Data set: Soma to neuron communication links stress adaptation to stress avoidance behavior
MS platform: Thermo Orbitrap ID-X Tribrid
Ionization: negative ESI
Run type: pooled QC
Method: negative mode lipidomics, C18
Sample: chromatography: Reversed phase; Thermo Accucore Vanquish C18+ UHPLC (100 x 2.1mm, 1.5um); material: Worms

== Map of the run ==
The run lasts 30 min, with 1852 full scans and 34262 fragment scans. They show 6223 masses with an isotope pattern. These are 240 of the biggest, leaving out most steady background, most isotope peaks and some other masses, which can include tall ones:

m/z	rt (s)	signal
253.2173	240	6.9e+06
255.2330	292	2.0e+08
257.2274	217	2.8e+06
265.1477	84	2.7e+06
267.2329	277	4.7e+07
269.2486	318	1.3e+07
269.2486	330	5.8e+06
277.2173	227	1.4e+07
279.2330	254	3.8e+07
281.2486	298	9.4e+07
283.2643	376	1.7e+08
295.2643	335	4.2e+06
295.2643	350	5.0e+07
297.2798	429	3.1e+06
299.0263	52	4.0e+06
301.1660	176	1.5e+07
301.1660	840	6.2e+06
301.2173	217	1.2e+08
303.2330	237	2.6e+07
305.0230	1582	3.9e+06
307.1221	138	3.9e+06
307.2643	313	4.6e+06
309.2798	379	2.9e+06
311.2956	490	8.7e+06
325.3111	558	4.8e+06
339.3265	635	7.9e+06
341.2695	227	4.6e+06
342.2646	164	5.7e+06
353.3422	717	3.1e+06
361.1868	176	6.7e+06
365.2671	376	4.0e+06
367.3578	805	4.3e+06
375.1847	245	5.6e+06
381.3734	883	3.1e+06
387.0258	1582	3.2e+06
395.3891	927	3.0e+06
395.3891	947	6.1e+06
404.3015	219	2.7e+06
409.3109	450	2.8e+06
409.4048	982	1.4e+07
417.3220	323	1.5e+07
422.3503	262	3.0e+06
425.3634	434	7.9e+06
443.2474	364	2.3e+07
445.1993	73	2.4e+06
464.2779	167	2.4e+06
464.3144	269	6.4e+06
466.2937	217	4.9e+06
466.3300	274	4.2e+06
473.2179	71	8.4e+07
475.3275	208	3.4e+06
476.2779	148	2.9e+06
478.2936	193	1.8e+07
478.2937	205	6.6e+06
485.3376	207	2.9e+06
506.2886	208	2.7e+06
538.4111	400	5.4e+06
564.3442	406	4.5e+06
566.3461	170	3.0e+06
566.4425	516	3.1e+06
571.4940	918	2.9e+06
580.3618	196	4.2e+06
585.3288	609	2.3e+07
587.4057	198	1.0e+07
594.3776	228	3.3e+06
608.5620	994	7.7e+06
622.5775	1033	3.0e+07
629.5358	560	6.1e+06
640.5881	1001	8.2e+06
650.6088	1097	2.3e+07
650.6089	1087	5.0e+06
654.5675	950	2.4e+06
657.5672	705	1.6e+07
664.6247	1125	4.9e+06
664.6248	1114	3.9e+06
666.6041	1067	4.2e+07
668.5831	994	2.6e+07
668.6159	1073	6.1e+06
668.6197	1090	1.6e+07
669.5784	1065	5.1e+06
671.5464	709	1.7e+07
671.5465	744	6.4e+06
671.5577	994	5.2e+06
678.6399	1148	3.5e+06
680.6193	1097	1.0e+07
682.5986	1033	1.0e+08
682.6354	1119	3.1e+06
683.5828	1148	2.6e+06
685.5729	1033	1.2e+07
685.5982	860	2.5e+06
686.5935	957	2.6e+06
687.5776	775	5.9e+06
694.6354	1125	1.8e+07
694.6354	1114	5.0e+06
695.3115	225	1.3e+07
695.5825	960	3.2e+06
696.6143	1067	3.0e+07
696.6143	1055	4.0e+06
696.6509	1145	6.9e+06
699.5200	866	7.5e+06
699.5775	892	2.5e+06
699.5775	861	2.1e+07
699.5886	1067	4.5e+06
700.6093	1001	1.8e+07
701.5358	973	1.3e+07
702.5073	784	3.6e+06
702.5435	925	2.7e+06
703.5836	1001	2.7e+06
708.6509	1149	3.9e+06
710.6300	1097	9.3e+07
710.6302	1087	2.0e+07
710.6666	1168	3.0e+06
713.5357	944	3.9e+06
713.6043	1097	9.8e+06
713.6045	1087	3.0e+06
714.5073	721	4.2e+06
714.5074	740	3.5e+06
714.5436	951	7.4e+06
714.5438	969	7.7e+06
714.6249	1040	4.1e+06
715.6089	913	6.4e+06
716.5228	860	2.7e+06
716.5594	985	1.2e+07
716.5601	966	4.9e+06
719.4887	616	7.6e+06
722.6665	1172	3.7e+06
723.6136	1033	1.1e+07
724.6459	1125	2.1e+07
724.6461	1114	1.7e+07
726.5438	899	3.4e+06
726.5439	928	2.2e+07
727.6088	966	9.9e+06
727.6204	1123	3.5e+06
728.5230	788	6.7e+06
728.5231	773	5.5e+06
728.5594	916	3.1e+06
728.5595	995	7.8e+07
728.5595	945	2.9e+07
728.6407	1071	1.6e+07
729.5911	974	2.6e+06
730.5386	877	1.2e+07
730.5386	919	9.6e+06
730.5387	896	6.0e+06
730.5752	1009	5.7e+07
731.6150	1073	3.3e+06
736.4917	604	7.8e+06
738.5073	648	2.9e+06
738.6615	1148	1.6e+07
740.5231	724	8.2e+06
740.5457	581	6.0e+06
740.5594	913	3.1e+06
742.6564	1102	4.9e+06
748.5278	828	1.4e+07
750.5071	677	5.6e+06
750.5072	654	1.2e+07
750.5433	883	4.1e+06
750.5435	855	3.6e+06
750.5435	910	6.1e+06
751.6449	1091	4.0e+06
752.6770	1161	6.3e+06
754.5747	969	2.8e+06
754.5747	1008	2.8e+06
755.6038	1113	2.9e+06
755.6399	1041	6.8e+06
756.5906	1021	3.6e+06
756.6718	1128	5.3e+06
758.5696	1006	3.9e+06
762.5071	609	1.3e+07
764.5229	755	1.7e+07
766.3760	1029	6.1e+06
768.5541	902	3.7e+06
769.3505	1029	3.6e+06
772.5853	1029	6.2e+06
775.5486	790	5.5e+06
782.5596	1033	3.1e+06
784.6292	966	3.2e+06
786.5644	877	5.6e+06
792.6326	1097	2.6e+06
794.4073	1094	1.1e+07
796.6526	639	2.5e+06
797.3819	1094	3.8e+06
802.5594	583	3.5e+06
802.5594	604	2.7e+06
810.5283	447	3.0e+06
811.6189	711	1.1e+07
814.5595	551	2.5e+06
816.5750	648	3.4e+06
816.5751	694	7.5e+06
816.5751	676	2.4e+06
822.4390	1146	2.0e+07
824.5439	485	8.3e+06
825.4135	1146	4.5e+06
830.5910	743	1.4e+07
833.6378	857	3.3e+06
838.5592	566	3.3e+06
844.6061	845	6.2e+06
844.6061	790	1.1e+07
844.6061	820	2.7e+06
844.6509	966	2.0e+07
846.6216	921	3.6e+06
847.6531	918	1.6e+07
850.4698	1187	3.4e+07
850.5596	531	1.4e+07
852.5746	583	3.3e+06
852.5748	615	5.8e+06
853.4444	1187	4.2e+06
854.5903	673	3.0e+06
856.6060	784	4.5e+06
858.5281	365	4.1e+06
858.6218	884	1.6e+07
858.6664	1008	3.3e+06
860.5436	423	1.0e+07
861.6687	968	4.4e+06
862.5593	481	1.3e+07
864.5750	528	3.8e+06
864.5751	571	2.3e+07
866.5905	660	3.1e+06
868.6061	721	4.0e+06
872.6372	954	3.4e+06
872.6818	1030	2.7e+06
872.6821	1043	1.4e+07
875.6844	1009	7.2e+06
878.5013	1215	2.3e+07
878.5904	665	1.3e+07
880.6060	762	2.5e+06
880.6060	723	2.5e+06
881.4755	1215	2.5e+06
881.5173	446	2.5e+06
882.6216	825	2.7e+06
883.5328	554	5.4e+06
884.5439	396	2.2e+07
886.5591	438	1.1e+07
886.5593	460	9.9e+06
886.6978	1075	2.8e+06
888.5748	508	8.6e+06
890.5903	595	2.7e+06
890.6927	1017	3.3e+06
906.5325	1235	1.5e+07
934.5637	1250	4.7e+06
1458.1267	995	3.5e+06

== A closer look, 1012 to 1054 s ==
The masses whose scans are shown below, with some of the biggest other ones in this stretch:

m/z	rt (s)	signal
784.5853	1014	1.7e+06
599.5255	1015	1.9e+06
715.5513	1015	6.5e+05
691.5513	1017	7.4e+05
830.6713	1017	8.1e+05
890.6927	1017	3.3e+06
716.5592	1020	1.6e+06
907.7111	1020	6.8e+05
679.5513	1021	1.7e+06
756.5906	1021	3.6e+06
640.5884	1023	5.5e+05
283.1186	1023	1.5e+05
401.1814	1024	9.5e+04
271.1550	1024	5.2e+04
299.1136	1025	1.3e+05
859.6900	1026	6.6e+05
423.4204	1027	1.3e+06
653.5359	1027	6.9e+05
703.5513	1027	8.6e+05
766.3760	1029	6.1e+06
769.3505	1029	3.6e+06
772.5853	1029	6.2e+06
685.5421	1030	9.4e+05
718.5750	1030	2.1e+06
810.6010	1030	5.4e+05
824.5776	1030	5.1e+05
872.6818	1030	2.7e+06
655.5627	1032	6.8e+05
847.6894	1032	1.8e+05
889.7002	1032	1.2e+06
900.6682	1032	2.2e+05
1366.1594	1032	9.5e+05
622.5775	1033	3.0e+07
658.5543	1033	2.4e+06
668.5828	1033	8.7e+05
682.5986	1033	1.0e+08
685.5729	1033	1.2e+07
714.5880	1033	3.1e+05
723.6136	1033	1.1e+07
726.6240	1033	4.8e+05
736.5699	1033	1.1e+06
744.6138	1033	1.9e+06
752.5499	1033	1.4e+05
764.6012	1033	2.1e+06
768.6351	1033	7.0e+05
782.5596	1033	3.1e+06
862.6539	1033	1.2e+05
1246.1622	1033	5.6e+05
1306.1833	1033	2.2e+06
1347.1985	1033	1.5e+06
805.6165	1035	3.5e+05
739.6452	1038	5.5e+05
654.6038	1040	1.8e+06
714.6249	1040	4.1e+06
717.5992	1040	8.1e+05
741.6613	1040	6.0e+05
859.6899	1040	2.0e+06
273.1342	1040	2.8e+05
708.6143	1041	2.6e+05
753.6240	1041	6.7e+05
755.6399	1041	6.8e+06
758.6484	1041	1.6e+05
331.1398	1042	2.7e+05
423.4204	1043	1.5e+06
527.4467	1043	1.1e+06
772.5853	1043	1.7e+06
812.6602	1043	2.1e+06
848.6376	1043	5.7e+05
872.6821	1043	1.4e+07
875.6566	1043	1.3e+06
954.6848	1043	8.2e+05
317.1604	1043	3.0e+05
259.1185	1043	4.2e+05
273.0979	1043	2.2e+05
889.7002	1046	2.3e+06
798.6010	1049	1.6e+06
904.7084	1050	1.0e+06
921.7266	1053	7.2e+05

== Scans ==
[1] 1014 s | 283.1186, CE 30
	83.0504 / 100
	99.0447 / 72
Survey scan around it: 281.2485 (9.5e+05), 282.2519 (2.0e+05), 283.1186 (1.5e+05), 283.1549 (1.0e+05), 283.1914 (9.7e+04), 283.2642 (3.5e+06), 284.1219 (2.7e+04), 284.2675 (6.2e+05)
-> Composition C14H19O6-; not identified further. (p = 0.92).
Peak assignments:
  m/z 83.0504 C5H7O-
  m/z 99.0447 C5H7O2-

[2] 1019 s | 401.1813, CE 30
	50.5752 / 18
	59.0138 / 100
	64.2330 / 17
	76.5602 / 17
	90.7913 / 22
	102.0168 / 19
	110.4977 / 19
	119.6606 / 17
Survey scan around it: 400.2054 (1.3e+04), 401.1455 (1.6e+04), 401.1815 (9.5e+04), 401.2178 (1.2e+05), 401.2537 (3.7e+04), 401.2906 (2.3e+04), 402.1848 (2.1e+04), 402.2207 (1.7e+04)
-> Composition C19H29O9-; not identified further. A better scan would help confirm this. Much of the strong signal is not assigned to this ion. The spectrum may be mixed.

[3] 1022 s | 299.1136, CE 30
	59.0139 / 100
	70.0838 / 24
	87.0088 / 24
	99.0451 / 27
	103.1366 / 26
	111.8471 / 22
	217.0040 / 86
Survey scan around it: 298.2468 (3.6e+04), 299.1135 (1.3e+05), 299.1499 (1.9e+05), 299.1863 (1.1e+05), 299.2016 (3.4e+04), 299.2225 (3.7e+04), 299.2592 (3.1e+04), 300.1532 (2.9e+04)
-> Ion formula probably C14H19O7-. A better scan would help confirm this. The spectrum may be mixed.

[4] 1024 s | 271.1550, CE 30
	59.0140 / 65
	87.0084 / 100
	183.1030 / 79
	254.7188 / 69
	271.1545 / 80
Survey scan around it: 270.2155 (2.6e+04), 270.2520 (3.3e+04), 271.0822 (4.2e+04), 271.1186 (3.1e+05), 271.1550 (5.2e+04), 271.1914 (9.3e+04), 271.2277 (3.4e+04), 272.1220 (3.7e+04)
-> Ion formula probably C14H23O5-. (p = 0.64) The spectrum may be mixed.
Peak assignments:
  m/z 59.0140 C2H3O2-
  m/z 87.0084 C3H3O3-
  m/z 183.1030 C10H15O3- (C4H8O2 lost)
  m/z 271.1545 precursor

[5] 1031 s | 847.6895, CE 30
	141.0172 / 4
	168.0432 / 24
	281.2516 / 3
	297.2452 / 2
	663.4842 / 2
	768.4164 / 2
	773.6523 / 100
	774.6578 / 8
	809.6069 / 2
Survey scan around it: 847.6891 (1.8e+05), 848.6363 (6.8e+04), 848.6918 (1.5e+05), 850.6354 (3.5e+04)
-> Lipid SM 40:0;O2 (C45H93N2O6P, [M+CH3COO]-); chains and positions are not fixed. (p = 0.97).
Peak assignments:
  m/z 168.0432 C4H11NO4P-
  m/z 773.6523 C44H90N2O6P- (C3H6O2 lost)

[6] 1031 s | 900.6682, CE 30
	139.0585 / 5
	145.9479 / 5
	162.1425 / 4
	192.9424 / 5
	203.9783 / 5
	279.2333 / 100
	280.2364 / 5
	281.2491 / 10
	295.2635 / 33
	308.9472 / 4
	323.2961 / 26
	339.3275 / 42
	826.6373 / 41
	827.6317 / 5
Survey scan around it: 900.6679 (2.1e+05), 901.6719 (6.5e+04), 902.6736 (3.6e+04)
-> phosphatidylcholine; PC 40:2; C48H92NO8P; [M+CH3COO]-.
Peak assignments:
  m/z 279.2333 C18H31O2-
  m/z 281.2491 C18H33O2-
  m/z 295.2635 C19H35O2-
  m/z 323.2961 C21H39O2-
  m/z 339.3275 C22H43O2-

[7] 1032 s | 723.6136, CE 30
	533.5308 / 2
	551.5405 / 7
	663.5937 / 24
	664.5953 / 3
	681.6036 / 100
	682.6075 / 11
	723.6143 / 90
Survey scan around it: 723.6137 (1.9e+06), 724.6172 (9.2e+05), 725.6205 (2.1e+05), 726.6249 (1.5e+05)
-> Composition C44H83O7-; not identified further. (p = 0.99).
Peak assignments:
  m/z 551.5405 C36H71O3-
  m/z 663.5937 C42H79O5- (C2H4O2 lost)
  m/z 681.6036 C42H81O6- (C2H2O lost)
  m/z 723.6143 precursor

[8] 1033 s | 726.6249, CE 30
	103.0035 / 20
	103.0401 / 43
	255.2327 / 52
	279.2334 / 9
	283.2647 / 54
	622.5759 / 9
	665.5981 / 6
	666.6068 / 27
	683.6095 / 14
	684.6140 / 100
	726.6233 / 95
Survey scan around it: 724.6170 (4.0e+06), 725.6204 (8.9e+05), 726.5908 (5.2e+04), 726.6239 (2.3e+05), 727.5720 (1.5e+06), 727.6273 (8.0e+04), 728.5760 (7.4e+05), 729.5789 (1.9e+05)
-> Ion formula probably C43H84NO7-. Another ion of the same compound would help confirm this. (p = 0.55).
Peak assignments:
  m/z 103.0035 C3H3O4-
  m/z 103.0401 C4H7O3-
  m/z 255.2327 C16H31O2-
  m/z 279.2334 C18H31O2-
  m/z 283.2647 C18H35O2-
  m/z 684.6140 C41H82NO6- (C2H2O lost)
  m/z 726.6233 precursor

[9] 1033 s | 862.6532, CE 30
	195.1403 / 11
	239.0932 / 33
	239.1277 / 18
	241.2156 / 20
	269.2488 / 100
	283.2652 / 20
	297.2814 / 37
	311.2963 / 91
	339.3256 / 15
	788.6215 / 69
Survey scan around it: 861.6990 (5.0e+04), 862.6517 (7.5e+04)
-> The fragments point to phosphatidylcholine: PC 17:0_20:0, C45H90NO8P, [M+CH3COO]-.
Peak assignments:
  m/z 239.0932 C12H15O5-
  m/z 269.2488 C17H33O2-
  m/z 283.2652 C18H35O2-
  m/z 311.2963 C20H39O2-

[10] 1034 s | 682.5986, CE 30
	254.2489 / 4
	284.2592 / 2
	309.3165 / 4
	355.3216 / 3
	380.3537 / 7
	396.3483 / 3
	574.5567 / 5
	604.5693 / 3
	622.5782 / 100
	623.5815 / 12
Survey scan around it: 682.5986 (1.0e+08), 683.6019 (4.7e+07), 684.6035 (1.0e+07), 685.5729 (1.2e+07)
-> Composition C41H80NO6-; not identified further. (p = 1.00).
Peak assignments:
  m/z 254.2489 C16H32NO-
  m/z 309.3165 C21H41O-
  m/z 380.3537 C24H46NO2-
  m/z 574.5567 C38H72NO2-
  m/z 622.5782 C39H76NO4- (C2H4O2 lost)

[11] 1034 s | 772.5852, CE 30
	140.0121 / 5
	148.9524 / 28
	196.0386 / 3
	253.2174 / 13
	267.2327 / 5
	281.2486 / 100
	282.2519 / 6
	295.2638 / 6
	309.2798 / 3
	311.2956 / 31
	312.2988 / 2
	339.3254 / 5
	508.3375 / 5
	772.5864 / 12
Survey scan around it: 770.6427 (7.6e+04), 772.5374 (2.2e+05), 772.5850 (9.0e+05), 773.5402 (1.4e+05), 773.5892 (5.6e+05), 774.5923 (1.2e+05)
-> Fragments are those of a phosphatidylethanolamine. Mass fits PE 18:1_20:0, C43H84NO8P, as [M-H]-.
Peak assignments:
  m/z 140.0121 C2H7NO4P-
  m/z 148.9524 C2NO5P-•
  m/z 253.2174 C16H29O2-
  m/z 267.2327 C17H31O2-
  m/z 281.2486 C18H33O2-
  m/z 295.2638 C19H35O2-
  m/z 311.2956 C20H39O2-
  m/z 772.5864 precursor

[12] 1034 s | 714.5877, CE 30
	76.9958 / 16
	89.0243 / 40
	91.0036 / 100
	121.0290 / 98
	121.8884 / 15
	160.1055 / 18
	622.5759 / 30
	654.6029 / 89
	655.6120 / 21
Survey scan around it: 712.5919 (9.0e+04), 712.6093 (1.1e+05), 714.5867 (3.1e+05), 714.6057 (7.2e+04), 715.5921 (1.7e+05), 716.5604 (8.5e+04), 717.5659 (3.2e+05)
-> Composition C41H80NO8-; not identified further. Another ion of the same compound would help confirm this. (p = 0.92).
Peak assignments:
  m/z 89.0243 C3H5O3-
  m/z 91.0036 C2H3O4-
  m/z 121.0290 C7H5O2-

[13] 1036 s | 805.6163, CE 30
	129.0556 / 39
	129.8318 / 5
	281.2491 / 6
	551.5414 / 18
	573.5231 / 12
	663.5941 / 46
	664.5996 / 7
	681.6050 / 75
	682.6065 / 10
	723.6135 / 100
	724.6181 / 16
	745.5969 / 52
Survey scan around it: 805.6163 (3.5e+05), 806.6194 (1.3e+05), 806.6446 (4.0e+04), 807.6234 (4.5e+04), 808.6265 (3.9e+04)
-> Losses from the precursor: C2H4O2 to 745.5969.

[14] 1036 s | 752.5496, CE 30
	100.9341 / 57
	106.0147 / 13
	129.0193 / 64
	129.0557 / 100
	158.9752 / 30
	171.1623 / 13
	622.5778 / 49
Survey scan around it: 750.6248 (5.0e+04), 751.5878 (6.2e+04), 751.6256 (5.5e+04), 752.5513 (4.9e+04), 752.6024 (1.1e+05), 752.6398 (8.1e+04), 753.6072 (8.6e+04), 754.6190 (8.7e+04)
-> Unknown. The spectrum may be mixed.

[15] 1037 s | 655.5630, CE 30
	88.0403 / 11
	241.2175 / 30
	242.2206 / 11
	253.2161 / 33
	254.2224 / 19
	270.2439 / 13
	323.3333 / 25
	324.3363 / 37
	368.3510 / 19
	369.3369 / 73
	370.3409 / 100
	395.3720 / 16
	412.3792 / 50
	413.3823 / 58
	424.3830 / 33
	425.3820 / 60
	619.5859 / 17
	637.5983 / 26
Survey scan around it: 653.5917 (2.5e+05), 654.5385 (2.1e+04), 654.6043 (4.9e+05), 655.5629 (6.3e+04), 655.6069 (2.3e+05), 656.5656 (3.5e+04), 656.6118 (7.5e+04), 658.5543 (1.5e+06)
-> Not annotated. The spectrum may be mixed.

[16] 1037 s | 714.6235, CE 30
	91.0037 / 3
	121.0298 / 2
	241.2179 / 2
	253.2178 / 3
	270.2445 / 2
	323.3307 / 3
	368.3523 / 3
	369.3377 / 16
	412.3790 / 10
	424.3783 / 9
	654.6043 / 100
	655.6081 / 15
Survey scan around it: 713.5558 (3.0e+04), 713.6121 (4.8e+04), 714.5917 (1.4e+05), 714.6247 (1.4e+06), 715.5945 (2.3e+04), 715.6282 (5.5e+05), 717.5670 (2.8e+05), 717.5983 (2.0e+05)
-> Likely formula C40H81NO5 ([M+CH3COO]-, ion C42H84NO7-). (p = 0.99). Class: Sphingolipids.
Peak assignments:
  m/z 369.3377 C23H45O3-
  m/z 412.3790 C25H50NO3-
  m/z 654.6043 C40H80NO5- (C2H4O2 lost)

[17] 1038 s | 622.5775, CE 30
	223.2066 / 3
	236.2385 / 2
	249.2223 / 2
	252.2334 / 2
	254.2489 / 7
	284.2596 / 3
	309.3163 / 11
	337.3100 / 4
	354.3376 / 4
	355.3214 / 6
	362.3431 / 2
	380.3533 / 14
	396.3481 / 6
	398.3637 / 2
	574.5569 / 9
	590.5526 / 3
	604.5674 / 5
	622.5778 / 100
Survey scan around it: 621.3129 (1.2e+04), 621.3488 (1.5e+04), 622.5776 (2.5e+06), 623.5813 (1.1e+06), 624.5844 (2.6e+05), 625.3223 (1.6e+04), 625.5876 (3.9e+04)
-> Comes out with scan 10, and together they fit one molecule, C39H77NO4, as [M+CH3COO]- there and [M-H]- here. The ion is then C39H76NO4-.
Peak assignments:
  m/z 223.2066 C15H27O-
  m/z 236.2385 C16H30N-
  m/z 249.2223 C17H29O-
  m/z 252.2334 C16H30NO-
  m/z 254.2489 C16H32NO-
  m/z 284.2596 C17H34NO2-
  m/z 309.3163 C21H41O-
  m/z 354.3376 C22H44NO2-
  m/z 355.3214 C22H43O3-
  m/z 362.3431 C24H44NO-
  m/z 380.3533 C24H46NO2-
  m/z 396.3481 C24H46NO3-
  m/z 398.3637 C24H48NO3-
  m/z 574.5569 C38H72NO2- (CH4O2 lost)
  m/z 590.5526 C38H72NO3- (CH4O lost)
  m/z 604.5674 C39H74NO3- (H2O lost)
  m/z 622.5778 precursor

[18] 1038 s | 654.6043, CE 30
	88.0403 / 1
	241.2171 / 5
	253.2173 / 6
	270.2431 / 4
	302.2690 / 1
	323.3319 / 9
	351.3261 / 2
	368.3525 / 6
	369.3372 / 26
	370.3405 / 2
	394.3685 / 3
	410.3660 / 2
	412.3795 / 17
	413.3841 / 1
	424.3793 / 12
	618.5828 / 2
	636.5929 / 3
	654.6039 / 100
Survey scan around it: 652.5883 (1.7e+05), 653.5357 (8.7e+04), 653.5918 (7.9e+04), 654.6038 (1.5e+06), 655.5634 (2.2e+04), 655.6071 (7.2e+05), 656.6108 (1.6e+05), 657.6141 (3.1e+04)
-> Elutes with scan 16, and the two masses fit one molecule, C40H81NO5, as [M+CH3COO]- there and [M-H]- here. That would make the ion C40H80NO5-.
Peak assignments:
  m/z 88.0403 C3H6NO2-
  m/z 241.2171 C15H29O2-
  m/z 253.2173 C16H29O2-
  m/z 270.2431 C16H32NO2-
  m/z 323.3319 C22H43O-
  m/z 351.3261 C23H43O2-
  m/z 368.3525 C23H46NO2-
  m/z 369.3372 C23H45O3-
  m/z 394.3685 C25H48NO2-
  m/z 412.3795 C25H50NO3-
  m/z 424.3793 C26H50NO3-
  m/z 618.5828 C40H76NO3- (2 H2O lost)
  m/z 636.5929 C40H78NO4- (H2O lost)
  m/z 654.6039 precursor

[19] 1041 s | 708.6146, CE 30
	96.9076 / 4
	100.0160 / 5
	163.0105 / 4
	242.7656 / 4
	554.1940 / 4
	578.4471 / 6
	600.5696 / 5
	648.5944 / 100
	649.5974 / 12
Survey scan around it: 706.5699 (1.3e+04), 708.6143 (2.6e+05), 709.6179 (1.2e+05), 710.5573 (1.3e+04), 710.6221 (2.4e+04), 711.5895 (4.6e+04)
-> Lipid Cer 41:2;O3 (C41H79NO4, [M+CH3COO]-); chains and positions are not fixed. (p = 0.93).
Peak assignments:
  m/z 648.5944 C41H78NO4- (C2H4O2 lost)

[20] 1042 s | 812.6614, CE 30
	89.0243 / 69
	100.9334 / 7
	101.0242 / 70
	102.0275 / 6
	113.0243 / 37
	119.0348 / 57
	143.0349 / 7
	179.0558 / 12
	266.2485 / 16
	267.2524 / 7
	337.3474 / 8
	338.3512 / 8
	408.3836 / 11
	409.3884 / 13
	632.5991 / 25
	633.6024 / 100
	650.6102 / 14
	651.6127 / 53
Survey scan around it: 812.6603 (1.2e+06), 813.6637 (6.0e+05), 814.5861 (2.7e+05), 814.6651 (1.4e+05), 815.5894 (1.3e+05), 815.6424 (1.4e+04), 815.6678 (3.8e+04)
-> Composition C47H90NO9-; not identified further. (p = 0.95).
Peak assignments:
  m/z 89.0243 C3H5O3-
  m/z 101.0242 C4H5O3-
  m/z 113.0243 C5H5O3-
  m/z 119.0348 C4H7O4-
  m/z 143.0349 C6H7O4-
  m/z 179.0558 C6H11O6-
  m/z 266.2485 C17H32NO-
  m/z 337.3474 C23H45O-
  m/z 408.3836 C26H50NO2-
  m/z 632.5991 C41H78NO3-
  m/z 650.6102 C41H80NO4-

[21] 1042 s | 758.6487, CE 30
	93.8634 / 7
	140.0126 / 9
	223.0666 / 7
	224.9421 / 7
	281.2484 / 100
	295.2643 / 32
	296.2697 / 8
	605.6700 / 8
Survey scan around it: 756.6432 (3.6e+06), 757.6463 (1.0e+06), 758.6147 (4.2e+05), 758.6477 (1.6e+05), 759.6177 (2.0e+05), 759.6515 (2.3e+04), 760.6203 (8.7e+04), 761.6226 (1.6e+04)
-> Ranked ion formulas (unconfirmed): C44H88NO8-, score 0.24. The spectrum may be mixed.

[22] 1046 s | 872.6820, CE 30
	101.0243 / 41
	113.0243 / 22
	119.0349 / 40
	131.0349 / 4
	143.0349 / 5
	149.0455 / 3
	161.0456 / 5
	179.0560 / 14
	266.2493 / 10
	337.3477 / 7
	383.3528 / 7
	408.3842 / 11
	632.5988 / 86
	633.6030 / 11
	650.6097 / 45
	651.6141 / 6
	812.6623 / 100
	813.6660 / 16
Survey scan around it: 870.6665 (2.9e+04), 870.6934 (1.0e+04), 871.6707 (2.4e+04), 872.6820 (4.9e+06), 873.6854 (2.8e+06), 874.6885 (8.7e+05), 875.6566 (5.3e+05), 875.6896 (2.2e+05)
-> Likely formula C47H91NO9 ([M+CH3COO]-, ion C49H94NO11-). (p = 0.99). Class: Sphingolipids.
Peak assignments:
  m/z 101.0243 C4H5O3-
  m/z 113.0243 C5H5O3-
  m/z 119.0349 C4H7O4-
  m/z 131.0349 C5H7O4-
  m/z 143.0349 C6H7O4-
  m/z 161.0456 C6H9O5-
  m/z 179.0560 C6H11O6-
  m/z 266.2493 C17H32NO-
  m/z 337.3477 C23H45O-
  m/z 383.3528 C24H47O3-
  m/z 408.3842 C26H50NO2-
  m/z 632.5988 C41H78NO3-
  m/z 650.6097 C41H80NO4-
  m/z 812.6623 C47H90NO9- (C2H4O2 lost)

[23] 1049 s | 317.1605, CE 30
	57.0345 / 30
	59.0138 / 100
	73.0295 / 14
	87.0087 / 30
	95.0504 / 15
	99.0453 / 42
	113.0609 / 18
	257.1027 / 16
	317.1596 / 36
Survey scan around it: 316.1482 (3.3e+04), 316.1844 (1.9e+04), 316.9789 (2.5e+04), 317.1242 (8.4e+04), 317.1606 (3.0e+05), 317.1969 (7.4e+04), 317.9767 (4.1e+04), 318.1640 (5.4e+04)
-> Composition C15H25O7-; not identified further. (p = 0.92).
Peak assignments:
  m/z 57.0345 C3H5O-
  m/z 59.0138 C2H3O2-
  m/z 73.0295 C3H5O2-
  m/z 87.0087 C3H3O3-
  m/z 95.0504 C6H7O-
  m/z 99.0453 C5H7O2-
  m/z 113.0609 C6H9O2-
  m/z 257.1027 C12H17O6- (C3H8O lost)
  m/z 317.1596 precursor

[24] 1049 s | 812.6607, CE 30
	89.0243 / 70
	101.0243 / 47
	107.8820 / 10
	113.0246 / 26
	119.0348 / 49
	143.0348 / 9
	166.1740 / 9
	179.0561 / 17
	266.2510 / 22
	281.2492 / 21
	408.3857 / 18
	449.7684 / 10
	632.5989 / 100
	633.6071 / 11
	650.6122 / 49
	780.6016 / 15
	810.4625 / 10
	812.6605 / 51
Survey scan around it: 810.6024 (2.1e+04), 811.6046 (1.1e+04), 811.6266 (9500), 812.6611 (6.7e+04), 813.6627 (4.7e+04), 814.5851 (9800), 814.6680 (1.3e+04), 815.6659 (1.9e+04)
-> Elutes with scan 22, and the two masses fit one molecule, C47H91NO9, as [M+CH3COO]- there and [M-H]- here. Lipid HexCer 41:1;O3 (C47H91NO9, [M-H]-); chains and positions are not fixed. (p = 0.96).
Peak assignments:
  m/z 89.0243 C3H5O3-
  m/z 101.0243 C4H5O3-
  m/z 113.0246 C5H5O3-
  m/z 119.0348 C4H7O4-
  m/z 143.0348 C6H7O4-
  m/z 179.0561 C6H11O6-
  m/z 281.2492 C18H33O2-
  m/z 408.3857 C26H50NO2-
  m/z 632.5989 C41H78NO3-
  m/z 812.6605 precursor

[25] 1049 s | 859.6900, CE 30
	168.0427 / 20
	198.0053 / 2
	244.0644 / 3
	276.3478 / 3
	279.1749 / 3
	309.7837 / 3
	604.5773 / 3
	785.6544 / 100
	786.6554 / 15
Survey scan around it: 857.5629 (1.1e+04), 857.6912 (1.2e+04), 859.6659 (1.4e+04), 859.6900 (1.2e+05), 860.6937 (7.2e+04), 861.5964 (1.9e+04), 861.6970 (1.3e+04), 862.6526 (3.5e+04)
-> Lipid SM 41:1;O2 (C46H93N2O6P, [M+CH3COO]-); chains and positions are not fixed. (p = 0.97).
Peak assignments:
  m/z 168.0427 C4H11NO4P-
  m/z 785.6544 C45H90N2O6P- (C3H6O2 lost)

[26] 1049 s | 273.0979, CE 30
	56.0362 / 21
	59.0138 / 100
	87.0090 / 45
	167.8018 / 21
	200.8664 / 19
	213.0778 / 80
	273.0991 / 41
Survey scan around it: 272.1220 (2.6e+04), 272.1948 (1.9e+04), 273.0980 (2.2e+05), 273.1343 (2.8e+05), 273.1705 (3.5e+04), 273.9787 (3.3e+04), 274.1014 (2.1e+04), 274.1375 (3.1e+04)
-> Composition C12H17O7-; not identified further. (p = 0.99).
Peak assignments:
  m/z 59.0138 C2H3O2-
  m/z 87.0090 C3H3O3-
  m/z 213.0778 C10H13O5- (C2H4O2 lost)
  m/z 273.0991 precursor

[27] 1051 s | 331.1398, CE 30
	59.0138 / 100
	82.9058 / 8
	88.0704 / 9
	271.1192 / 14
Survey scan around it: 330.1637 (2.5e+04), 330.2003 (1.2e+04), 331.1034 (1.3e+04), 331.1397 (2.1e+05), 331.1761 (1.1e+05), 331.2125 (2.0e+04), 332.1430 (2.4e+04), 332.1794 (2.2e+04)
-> Composition C15H23O8-; not identified further. (p = 0.95).
Peak assignments:
  m/z 59.0138 C2H3O2-
  m/z 271.1192 C13H19O6- (C2H4O2 lost)

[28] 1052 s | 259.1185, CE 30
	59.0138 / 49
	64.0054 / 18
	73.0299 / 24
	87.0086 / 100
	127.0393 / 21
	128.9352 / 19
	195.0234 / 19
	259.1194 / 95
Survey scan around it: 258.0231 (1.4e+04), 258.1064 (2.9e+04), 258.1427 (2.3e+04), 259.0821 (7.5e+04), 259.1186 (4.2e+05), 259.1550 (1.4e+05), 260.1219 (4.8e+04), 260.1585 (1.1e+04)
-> Composition C12H19O6-; not identified further. (p = 0.99).
Peak assignments:
  m/z 59.0138 C2H3O2-
  m/z 73.0299 C3H5O2-
  m/z 87.0086 C3H3O3-
  m/z 127.0393 C6H7O3-
  m/z 259.1194 precursor

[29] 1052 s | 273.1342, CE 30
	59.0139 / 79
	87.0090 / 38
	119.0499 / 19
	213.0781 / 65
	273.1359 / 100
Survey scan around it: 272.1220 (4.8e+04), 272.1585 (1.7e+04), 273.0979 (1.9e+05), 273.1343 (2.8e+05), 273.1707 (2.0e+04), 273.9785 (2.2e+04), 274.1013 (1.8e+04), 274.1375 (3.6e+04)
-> Composition C13H21O6-; not identified further. (p = 0.99).
Peak assignments:
  m/z 59.0139 C2H3O2-
  m/z 87.0090 C3H3O3-
  m/z 119.0499 C8H7O-
  m/z 273.1359 precursor

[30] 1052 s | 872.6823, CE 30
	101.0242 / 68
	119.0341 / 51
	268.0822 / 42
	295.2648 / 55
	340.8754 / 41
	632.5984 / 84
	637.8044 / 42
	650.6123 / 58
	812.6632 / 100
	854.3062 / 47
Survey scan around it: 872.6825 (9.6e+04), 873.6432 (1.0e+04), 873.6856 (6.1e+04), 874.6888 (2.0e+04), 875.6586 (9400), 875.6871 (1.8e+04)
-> Composition C49H94NO11-; not identified further. (p = 0.97).
Peak assignments:
  m/z 101.0242 C4H5O3-
  m/z 119.0341 C4H7O4-
  m/z 268.0822 C12H14NO6-
  m/z 295.2648 C19H35O2-
  m/z 632.5984 C41H78NO3-
  m/z 812.6632 C47H90NO9- (C2H4O2 lost)

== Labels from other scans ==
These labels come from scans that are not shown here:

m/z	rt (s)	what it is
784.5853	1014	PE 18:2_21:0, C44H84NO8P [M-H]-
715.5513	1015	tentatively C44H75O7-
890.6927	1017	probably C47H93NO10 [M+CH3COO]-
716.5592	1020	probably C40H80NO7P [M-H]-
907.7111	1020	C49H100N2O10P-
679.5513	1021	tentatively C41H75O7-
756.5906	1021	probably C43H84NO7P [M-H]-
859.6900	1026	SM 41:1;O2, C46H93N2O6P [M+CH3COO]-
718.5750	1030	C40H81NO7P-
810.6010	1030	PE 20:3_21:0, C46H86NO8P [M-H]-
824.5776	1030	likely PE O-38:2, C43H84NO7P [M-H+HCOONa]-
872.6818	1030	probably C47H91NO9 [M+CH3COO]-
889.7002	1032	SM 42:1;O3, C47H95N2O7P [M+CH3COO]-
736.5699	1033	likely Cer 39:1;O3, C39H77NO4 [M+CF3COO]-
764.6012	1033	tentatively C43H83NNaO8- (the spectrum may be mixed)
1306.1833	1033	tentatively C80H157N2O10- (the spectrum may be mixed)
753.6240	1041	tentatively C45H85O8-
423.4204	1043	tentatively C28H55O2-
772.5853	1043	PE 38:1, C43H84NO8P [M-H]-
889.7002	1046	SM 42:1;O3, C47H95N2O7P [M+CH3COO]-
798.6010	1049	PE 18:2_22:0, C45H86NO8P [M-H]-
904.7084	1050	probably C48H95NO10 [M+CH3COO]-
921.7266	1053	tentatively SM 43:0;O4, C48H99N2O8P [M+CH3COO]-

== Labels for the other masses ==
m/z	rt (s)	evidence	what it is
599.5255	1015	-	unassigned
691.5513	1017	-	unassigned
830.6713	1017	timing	probably [M-H]- of the molecule that gives 890.6927 (C47H93NO10)
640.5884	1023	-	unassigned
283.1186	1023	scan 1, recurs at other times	C14H19O6- (perhaps background, or a peak's tail)
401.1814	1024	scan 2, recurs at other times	probably C19H29O9- (the spectrum may be mixed) (perhaps background, or a peak's tail)
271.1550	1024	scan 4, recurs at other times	tentatively C14H23O5- (the spectrum may be mixed) (perhaps background, or a peak's tail)
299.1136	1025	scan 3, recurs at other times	tentatively C14H19O7- (the spectrum may be mixed) (perhaps background, or a peak's tail)
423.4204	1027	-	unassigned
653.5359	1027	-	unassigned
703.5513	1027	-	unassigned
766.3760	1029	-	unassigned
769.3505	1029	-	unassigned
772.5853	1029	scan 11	PE 18:1_20:0, C43H84NO8P [M-H]-
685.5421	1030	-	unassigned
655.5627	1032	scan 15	unassigned
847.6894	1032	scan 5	SM 40:0;O2, C45H93N2O6P [M+CH3COO]-
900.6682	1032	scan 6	PC 40:2, C48H92NO8P [M+CH3COO]-
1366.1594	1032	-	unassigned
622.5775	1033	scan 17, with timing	probably [M-H]- of the molecule that gives 736.5699 (likely Cer 39:1;O3)
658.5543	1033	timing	probably [M+Cl]- of the molecule that gives 736.5699 (likely Cer 39:1;O3)
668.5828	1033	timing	probably [M+HCOO]- of the molecule that gives 736.5699 (likely Cer 39:1;O3)
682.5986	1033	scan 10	C41H80NO6-
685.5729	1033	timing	probably [M+NO3]- of the molecule that gives 736.5699 (likely Cer 39:1;O3)
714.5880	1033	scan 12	probably C41H80NO8-
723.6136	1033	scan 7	C44H83O7-
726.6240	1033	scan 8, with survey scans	probably an isotope peak of 723.6136, and not the ion that its scan alone suggests
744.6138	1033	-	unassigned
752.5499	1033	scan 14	unassigned
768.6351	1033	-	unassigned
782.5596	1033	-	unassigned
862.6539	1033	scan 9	PC 17:0_20:0, C45H90NO8P [M+CH3COO]-
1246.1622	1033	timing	probably [2M-H]- of the molecule that gives 736.5699 (likely Cer 39:1;O3)
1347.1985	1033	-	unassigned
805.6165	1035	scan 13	unassigned
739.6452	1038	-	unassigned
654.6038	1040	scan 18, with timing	probably [M-H]- of the molecule that gives 714.6249 (C40H81NO5)
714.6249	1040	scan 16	probably C40H81NO5 [M+CH3COO]-
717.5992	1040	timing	probably [M+NO3]- of the molecule that gives 714.6249 (C40H81NO5)
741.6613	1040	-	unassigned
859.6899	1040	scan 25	SM 41:1;O2, C46H93N2O6P [M+CH3COO]-
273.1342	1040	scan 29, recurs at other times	C13H21O6- (perhaps background, or a peak's tail)
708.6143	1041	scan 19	Cer 41:2;O3, C41H79NO4 [M+CH3COO]-
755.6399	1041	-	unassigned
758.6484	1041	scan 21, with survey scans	probably an isotope peak of 755.6399
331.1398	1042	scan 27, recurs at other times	C15H23O8- (perhaps background, or a peak's tail)
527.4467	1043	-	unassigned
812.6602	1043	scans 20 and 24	HexCer 41:1;O3, C47H91NO9 [M-H]-
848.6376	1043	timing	probably [M+Cl]- of the molecule that gives 812.6602 (HexCer 41:1;O3)
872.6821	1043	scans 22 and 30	probably C47H91NO9 [M+CH3COO]-
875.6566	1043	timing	probably [M+NO3]- of the molecule that gives 812.6602 (HexCer 41:1;O3)
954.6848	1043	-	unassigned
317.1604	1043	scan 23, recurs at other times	C15H25O7- (perhaps background, or a peak's tail)
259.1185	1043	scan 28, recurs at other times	C12H19O6- (perhaps background, or a peak's tail)
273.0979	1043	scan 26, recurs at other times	C12H17O7- (perhaps background, or a peak's tail)

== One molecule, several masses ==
- At 1017 s, 2 masses probably come from one molecule, C47H93NO10: 890.6927 [M+CH3COO]- and 830.6713 [M-H]-.
- At 1033 s, 6 masses probably come from one molecule, likely Cer 39:1;O3 (C39H77NO4): 736.5699 [M+CF3COO]-, 622.5775 [M-H]-, 668.5828 [M+HCOO]-, 658.5543 [M+Cl]-, 685.5729 [M+NO3]- and 1246.1622 [2M-H]-.
- At 1040 s, 3 masses probably come from one molecule, C40H81NO5: 714.6249 [M+CH3COO]-, 654.6038 [M-H]- and 717.5992 [M+NO3]-.
- At 1043 s, 3 masses probably come from one molecule, HexCer 41:1;O3 (C47H91NO9): 812.6602 [M-H]-, 848.6376 [M+Cl]- and 875.6566 [M+NO3]-.